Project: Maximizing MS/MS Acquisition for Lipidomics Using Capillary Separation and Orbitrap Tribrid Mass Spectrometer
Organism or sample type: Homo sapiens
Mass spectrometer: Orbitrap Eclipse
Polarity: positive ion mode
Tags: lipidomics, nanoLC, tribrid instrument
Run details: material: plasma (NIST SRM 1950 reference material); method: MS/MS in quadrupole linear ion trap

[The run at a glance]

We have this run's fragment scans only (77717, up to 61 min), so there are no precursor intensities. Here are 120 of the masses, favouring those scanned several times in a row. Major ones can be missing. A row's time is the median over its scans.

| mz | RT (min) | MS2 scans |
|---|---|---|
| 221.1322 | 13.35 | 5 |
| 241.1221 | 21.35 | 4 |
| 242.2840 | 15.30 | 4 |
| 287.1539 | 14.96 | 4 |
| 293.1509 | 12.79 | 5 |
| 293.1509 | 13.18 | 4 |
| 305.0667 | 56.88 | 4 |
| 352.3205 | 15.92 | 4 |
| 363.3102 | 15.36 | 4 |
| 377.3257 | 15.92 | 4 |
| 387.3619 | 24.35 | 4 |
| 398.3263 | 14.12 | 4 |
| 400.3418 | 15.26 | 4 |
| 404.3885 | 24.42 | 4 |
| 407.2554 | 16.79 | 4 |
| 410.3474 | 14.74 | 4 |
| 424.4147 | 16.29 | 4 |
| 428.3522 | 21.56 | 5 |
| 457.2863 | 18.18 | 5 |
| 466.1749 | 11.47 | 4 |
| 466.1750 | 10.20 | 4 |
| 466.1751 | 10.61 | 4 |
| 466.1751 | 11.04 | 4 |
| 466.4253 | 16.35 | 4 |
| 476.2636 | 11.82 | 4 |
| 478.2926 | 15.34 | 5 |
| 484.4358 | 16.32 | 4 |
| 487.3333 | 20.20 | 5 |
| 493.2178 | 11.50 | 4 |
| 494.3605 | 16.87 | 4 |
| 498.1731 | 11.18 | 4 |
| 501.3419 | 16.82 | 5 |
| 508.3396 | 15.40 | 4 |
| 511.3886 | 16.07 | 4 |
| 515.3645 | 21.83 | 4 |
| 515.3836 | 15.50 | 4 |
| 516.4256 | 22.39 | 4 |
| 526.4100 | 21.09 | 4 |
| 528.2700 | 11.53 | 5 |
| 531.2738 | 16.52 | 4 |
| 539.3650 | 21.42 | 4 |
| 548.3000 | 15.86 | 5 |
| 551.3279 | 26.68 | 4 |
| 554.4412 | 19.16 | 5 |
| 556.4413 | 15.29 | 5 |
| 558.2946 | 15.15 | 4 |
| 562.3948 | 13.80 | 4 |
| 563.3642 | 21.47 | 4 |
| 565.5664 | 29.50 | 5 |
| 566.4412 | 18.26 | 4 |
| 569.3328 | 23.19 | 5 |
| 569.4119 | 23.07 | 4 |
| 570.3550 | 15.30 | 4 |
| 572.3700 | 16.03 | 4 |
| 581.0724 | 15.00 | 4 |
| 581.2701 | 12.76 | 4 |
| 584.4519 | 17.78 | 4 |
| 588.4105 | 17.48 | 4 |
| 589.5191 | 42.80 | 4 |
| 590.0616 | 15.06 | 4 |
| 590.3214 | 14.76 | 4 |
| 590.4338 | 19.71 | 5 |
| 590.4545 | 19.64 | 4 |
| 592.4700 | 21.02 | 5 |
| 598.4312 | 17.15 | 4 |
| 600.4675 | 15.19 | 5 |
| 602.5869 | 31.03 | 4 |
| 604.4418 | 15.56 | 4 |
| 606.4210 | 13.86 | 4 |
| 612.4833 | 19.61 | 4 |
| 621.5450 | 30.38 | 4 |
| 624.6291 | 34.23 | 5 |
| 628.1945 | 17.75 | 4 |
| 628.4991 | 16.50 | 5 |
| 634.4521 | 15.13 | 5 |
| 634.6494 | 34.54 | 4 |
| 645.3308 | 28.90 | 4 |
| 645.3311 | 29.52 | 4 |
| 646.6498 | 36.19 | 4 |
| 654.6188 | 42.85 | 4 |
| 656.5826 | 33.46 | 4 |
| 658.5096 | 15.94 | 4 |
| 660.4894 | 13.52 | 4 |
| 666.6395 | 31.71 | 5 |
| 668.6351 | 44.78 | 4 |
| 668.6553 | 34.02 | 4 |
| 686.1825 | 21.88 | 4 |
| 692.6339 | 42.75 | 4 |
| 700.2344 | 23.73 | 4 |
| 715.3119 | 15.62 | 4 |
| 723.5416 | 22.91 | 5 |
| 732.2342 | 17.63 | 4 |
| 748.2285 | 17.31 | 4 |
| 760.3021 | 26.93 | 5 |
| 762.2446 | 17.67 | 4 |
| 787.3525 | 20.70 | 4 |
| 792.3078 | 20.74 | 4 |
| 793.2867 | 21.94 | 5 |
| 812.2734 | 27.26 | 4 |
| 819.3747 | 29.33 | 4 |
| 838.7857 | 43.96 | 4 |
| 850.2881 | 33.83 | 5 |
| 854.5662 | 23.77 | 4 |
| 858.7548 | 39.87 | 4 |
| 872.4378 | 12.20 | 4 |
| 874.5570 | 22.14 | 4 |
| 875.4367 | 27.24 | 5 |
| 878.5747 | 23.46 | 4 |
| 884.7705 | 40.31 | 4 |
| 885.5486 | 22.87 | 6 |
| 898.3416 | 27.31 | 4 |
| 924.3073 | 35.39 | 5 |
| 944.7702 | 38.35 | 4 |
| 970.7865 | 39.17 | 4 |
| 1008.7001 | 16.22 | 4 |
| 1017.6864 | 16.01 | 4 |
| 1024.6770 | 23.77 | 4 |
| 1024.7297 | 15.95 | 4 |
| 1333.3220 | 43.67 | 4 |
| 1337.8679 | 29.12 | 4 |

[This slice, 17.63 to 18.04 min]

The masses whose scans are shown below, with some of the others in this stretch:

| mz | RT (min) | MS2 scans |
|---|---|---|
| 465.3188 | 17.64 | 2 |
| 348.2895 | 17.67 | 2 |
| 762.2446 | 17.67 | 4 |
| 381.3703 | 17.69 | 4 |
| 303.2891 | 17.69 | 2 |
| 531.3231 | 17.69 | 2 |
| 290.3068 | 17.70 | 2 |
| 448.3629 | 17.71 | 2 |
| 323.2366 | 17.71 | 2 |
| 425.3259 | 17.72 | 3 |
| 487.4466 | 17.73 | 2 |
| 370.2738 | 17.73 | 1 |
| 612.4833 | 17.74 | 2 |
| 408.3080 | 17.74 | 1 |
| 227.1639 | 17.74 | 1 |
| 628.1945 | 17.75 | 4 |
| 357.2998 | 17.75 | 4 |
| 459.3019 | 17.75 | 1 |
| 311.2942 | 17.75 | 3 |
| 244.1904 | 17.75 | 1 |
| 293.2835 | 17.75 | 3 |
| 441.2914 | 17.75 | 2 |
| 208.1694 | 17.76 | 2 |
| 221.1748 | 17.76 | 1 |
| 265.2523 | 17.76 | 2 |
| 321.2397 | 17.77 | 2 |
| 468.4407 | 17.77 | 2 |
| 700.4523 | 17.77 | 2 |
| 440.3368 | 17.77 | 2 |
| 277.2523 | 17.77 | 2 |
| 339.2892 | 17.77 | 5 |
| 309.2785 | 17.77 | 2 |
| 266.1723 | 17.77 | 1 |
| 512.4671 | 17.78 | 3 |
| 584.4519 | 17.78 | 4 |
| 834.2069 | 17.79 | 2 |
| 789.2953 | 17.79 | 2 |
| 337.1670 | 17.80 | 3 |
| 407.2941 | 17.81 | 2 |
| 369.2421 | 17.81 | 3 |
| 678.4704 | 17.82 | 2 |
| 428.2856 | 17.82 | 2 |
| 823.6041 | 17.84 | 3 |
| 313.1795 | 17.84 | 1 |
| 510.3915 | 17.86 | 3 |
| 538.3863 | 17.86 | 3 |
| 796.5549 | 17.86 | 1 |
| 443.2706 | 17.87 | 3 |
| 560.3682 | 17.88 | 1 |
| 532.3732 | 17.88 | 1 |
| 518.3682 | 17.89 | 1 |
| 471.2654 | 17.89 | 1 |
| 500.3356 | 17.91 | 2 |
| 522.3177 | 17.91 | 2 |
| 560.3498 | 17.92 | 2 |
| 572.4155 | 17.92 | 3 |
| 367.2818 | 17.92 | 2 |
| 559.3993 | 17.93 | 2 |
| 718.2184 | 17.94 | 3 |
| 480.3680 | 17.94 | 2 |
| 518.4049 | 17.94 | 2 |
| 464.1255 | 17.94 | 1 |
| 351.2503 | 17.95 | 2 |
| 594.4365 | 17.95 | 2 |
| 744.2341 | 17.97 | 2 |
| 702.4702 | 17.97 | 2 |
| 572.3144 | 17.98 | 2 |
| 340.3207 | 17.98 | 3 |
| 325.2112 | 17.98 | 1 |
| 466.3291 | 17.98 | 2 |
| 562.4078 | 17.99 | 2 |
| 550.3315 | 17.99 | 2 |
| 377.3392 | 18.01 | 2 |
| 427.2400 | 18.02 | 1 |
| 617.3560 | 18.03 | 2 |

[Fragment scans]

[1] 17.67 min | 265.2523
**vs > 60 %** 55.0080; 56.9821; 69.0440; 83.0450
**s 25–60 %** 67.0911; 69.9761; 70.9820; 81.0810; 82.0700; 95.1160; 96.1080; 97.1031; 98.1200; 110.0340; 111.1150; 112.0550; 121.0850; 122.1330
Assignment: The ion is C18H33O+. A better scan would help confirm this. Some main peaks are unassigned, so the spectrum may be mixed.

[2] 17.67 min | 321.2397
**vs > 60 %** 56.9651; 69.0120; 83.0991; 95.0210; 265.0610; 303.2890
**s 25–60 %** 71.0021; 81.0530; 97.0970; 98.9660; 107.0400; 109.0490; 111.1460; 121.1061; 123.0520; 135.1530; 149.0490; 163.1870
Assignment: Formula: undetermined. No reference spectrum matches.

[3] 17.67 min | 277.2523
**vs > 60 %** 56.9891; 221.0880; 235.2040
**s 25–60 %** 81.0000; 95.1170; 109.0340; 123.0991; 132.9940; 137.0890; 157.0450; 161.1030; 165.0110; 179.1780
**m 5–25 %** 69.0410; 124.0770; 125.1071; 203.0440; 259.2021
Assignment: Best ion formula, uncertain: C19H33O+. Some main peaks are unassigned, so the spectrum may be mixed.

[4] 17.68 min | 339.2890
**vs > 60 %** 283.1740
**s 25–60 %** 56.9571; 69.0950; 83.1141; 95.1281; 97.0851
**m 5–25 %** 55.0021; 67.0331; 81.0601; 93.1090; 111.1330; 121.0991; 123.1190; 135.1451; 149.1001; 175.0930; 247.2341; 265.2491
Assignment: The ion is C21H39O3+. A better scan would help confirm this. Some main peaks are unassigned, so the spectrum may be mixed.

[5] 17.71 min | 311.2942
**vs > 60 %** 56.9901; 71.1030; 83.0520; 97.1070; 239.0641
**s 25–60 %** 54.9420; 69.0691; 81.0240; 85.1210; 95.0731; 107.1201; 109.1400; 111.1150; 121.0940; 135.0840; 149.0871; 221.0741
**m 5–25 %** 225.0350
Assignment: Best ion formula, uncertain: C20H39O2+. Some main peaks are unassigned, so the spectrum may be mixed.

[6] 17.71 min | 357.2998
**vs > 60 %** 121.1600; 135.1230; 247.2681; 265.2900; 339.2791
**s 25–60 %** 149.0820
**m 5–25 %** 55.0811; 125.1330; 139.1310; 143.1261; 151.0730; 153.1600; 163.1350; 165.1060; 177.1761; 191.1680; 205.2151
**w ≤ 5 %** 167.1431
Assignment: The ion is C21H41O4+. A better scan would help confirm this. Some main peaks are unassigned, so the spectrum may be mixed.

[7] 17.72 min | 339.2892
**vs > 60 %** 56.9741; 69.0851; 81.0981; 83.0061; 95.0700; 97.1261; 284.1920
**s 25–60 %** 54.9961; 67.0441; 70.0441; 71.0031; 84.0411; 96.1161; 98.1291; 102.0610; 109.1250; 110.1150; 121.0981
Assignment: The ion is C21H39O3+. A better scan would help confirm this. Some main peaks are unassigned, so the spectrum may be mixed.

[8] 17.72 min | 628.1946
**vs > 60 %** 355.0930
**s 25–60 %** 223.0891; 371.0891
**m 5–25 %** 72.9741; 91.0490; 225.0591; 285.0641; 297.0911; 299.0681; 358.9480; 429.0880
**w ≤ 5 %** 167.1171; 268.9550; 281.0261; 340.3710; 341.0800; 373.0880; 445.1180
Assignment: Reads as siloxane background ion. A better scan would help confirm this. Confidence 0.93.

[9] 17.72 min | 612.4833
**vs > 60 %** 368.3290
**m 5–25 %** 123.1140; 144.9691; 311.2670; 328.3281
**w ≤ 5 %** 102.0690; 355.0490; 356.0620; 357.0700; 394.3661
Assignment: Likely formula C35H62O7 ([M+NH4]+, ion C35H66NO7+).

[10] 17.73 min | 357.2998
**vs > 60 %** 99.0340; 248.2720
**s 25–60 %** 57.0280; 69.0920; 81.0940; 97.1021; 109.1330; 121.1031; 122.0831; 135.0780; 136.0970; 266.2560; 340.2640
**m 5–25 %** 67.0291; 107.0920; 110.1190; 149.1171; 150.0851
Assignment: Best ion formula, uncertain: C21H41O4+. Some main peaks are unassigned, so the spectrum may be mixed.

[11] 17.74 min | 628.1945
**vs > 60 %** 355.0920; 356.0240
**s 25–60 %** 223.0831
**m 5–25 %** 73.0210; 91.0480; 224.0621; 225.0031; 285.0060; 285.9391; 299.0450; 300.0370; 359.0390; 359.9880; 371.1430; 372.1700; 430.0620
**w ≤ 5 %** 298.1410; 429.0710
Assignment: Reads as siloxane background ion. A better scan would help confirm this. Confidence 0.93.

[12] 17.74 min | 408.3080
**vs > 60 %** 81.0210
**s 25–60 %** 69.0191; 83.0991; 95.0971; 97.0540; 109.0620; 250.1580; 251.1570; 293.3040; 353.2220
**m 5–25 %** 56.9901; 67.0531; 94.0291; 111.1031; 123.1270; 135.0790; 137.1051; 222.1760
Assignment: Formula: undetermined. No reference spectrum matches.

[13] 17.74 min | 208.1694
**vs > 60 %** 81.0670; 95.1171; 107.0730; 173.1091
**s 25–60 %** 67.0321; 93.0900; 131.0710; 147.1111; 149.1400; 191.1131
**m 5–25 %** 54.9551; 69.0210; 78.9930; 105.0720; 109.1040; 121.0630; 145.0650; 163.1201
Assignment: Best ion formula, uncertain: C13H22NO+. A better scan would help confirm this. Some main peaks are unassigned, so the spectrum may be mixed.

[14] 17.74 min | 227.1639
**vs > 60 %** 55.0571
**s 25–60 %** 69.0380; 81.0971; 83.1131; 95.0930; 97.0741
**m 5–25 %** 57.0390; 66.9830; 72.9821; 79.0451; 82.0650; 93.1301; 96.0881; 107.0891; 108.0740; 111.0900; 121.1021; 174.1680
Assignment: The ion is C13H23O3+. A better scan would help confirm this. Some main peaks are unassigned, so the spectrum may be mixed.

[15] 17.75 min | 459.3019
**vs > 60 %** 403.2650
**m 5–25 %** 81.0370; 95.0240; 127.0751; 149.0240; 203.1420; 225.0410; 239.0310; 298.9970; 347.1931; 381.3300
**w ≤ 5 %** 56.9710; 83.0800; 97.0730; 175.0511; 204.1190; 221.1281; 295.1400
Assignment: Formula: undetermined. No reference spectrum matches.

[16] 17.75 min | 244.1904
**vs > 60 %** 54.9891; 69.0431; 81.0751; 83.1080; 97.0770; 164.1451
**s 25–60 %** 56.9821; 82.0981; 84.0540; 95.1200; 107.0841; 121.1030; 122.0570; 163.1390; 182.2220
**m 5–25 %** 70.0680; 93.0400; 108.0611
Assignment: Best ion formula, uncertain: C13H26NO3+. A better scan would help confirm this. Some main peaks are unassigned, so the spectrum may be mixed.

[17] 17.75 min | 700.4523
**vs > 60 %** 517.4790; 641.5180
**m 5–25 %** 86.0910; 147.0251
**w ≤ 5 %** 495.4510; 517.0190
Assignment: Best ion formula, uncertain: C35H68NNaO9P+. A better scan would help confirm this.

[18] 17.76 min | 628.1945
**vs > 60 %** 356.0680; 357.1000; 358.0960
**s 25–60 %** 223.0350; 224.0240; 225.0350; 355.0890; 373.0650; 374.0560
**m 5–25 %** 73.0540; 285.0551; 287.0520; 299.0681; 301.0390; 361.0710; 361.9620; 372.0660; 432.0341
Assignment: Reads as siloxane background ion. A better scan would help confirm this. Confidence 0.93.

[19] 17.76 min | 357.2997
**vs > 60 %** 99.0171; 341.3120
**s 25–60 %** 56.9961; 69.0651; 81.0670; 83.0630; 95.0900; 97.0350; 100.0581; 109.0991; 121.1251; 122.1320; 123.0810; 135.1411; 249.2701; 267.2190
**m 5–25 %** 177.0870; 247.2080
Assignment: The ion is C21H41O4+. A better scan would help confirm this. Some main peaks are unassigned, so the spectrum may be mixed.

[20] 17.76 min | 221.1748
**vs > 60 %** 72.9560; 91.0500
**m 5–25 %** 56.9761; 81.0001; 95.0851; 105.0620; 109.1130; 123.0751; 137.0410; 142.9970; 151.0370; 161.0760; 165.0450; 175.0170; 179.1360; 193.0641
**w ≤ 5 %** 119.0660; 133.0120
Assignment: Formula: undetermined. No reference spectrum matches.

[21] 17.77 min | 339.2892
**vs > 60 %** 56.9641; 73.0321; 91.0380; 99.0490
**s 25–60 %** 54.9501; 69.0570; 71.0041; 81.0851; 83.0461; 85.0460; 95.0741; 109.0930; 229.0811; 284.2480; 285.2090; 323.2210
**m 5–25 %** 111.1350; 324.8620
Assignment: The ion is C21H39O3+. A better scan would help confirm this. Some main peaks are unassigned, so the spectrum may be mixed.

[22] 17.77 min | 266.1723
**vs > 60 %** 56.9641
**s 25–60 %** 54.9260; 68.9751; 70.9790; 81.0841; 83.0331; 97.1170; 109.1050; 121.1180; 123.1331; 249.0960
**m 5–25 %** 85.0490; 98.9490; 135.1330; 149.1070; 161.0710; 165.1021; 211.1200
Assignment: Best ion formula, uncertain: C13H25NNaO3+. This ion alone may not settle the call. Some main peaks are unassigned, so the spectrum may be mixed.

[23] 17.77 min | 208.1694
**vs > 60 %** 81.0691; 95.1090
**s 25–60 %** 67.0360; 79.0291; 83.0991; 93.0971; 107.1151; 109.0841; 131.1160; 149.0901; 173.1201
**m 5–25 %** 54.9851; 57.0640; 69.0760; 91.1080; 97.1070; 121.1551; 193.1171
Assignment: Best ion formula, uncertain: C13H22NO+. Some main peaks are unassigned, so the spectrum may be mixed.

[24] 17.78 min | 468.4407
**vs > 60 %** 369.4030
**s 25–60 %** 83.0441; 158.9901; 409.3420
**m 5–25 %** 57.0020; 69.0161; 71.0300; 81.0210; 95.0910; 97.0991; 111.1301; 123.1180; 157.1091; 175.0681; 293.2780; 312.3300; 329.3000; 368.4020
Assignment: Best ion formula, uncertain: C29H58NO3+. A better scan would help confirm this. Some main peaks are unassigned, so the spectrum may be mixed.

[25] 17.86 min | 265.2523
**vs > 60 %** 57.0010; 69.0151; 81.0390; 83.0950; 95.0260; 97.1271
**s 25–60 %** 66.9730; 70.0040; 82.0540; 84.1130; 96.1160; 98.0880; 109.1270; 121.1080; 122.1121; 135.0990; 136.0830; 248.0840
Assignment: The ion is C18H33O+. A better scan would help confirm this. Some main peaks are unassigned, so the spectrum may be mixed.

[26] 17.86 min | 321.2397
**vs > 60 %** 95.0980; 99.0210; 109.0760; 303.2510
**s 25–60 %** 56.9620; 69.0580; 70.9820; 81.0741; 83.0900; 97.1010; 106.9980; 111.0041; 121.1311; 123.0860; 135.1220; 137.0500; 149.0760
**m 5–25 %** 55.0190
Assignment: Formula: undetermined. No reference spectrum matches.

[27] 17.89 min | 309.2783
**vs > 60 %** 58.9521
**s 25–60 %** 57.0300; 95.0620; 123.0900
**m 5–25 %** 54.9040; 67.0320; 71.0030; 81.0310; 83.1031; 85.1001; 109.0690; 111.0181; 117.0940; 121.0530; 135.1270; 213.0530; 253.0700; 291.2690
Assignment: Best ion formula, uncertain: C20H37O2+.

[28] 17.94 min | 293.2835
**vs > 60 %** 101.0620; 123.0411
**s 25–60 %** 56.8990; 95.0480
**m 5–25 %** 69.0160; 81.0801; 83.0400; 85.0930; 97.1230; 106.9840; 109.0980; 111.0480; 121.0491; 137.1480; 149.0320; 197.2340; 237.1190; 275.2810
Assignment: Formula: undetermined. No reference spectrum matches.

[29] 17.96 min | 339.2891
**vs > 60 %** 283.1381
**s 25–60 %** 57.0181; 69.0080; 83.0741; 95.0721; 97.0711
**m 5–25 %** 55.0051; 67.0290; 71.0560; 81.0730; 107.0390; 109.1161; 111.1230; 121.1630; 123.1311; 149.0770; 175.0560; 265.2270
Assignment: The ion is C21H39O3+. A better scan would help confirm this. Some main peaks are unassigned, so the spectrum may be mixed.

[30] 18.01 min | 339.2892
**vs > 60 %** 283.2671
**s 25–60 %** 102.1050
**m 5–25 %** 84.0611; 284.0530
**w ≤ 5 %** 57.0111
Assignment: The ion is C21H39O3+. A better scan would help confirm this. Some main peaks are unassigned, so the spectrum may be mixed.

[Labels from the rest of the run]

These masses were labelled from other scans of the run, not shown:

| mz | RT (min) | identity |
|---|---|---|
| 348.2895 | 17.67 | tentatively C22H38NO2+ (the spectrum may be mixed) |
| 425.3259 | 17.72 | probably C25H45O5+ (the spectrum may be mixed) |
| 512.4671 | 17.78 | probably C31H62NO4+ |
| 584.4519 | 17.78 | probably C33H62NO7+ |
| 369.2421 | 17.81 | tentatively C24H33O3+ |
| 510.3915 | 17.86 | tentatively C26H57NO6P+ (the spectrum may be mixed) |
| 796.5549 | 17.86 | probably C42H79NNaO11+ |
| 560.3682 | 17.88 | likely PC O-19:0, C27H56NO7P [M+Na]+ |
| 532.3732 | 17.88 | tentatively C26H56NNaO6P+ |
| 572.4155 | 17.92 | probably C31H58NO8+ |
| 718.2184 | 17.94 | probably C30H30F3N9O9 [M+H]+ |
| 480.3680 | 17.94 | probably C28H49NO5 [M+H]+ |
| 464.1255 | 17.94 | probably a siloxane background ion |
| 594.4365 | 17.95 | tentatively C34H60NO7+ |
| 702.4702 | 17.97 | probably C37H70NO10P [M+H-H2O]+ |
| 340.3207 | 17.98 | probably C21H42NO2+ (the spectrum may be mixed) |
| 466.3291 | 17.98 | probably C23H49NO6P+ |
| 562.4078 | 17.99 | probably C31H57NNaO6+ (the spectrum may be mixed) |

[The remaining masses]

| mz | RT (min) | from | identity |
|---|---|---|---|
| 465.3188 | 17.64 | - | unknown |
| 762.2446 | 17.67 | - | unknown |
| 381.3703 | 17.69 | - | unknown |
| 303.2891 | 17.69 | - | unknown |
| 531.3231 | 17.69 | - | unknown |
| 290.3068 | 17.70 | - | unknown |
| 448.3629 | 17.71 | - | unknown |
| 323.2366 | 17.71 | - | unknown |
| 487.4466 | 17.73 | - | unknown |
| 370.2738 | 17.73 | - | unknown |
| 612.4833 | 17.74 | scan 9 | probably C35H62O7 [M+NH4]+ |
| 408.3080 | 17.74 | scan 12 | unknown |
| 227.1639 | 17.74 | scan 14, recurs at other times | probably C13H23O3+ (the spectrum may be mixed) (perhaps background, or a peak's tail) |
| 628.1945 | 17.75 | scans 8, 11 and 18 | probably a siloxane background ion |
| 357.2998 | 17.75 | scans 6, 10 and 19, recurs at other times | probably C21H41O4+ (the spectrum may be mixed) (perhaps background, or a peak's tail) |
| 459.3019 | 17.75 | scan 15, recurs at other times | unknown (perhaps background, or a peak's tail) |
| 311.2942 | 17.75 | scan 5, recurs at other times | tentatively C20H39O2+ (the spectrum may be mixed) (perhaps background, or a peak's tail) |
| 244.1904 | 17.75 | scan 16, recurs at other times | tentatively C13H26NO3+ (the spectrum may be mixed) (perhaps background, or a peak's tail) |
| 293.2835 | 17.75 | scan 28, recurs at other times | unknown (perhaps background, or a peak's tail) |
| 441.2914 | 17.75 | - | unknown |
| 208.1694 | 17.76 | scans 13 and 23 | tentatively C13H22NO+ (the spectrum may be mixed) |
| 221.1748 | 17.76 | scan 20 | unknown |
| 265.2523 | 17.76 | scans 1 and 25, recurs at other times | probably C18H33O+ (the spectrum may be mixed) (perhaps background, or a peak's tail) |
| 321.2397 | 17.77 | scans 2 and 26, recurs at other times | unknown (perhaps background, or a peak's tail) |
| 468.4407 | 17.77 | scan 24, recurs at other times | tentatively C29H58NO3+ (the spectrum may be mixed) (perhaps background, or a peak's tail) |
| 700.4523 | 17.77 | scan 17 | tentatively C35H68NNaO9P+ |
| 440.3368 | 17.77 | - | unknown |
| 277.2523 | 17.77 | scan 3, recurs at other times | tentatively C19H33O+ (the spectrum may be mixed) (perhaps background, or a peak's tail) |
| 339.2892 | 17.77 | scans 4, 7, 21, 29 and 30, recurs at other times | probably C21H39O3+ (the spectrum may be mixed) (perhaps background, or a peak's tail) |
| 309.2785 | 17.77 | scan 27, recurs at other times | tentatively C20H37O2+ (perhaps background, or a peak's tail) |
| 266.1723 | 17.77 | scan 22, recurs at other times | tentatively C13H25NNaO3+ (the spectrum may be mixed) (perhaps background, or a peak's tail) |
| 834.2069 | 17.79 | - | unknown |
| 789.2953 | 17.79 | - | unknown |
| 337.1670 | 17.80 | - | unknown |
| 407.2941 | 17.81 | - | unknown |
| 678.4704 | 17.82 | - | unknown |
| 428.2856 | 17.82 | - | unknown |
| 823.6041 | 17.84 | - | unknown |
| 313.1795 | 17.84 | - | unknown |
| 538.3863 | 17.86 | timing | probably [M+H]+ of the molecule that gives 560.3682 (likely PC O-19:0) |
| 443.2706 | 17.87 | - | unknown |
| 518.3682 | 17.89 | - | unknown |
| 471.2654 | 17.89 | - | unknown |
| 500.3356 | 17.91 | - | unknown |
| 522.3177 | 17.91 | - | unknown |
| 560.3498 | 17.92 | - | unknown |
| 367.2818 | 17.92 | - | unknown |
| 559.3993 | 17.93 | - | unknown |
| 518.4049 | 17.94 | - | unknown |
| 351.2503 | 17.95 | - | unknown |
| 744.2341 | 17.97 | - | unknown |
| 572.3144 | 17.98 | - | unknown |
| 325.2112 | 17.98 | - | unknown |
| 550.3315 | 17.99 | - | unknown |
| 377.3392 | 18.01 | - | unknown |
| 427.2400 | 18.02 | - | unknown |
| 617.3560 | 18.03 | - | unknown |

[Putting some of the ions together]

- At 17.88 min, 2 masses probably come from one molecule, likely PC O-19:0 (C27H56NO7P): 560.3682 [M+Na]+ and 538.3863 [M+H]+.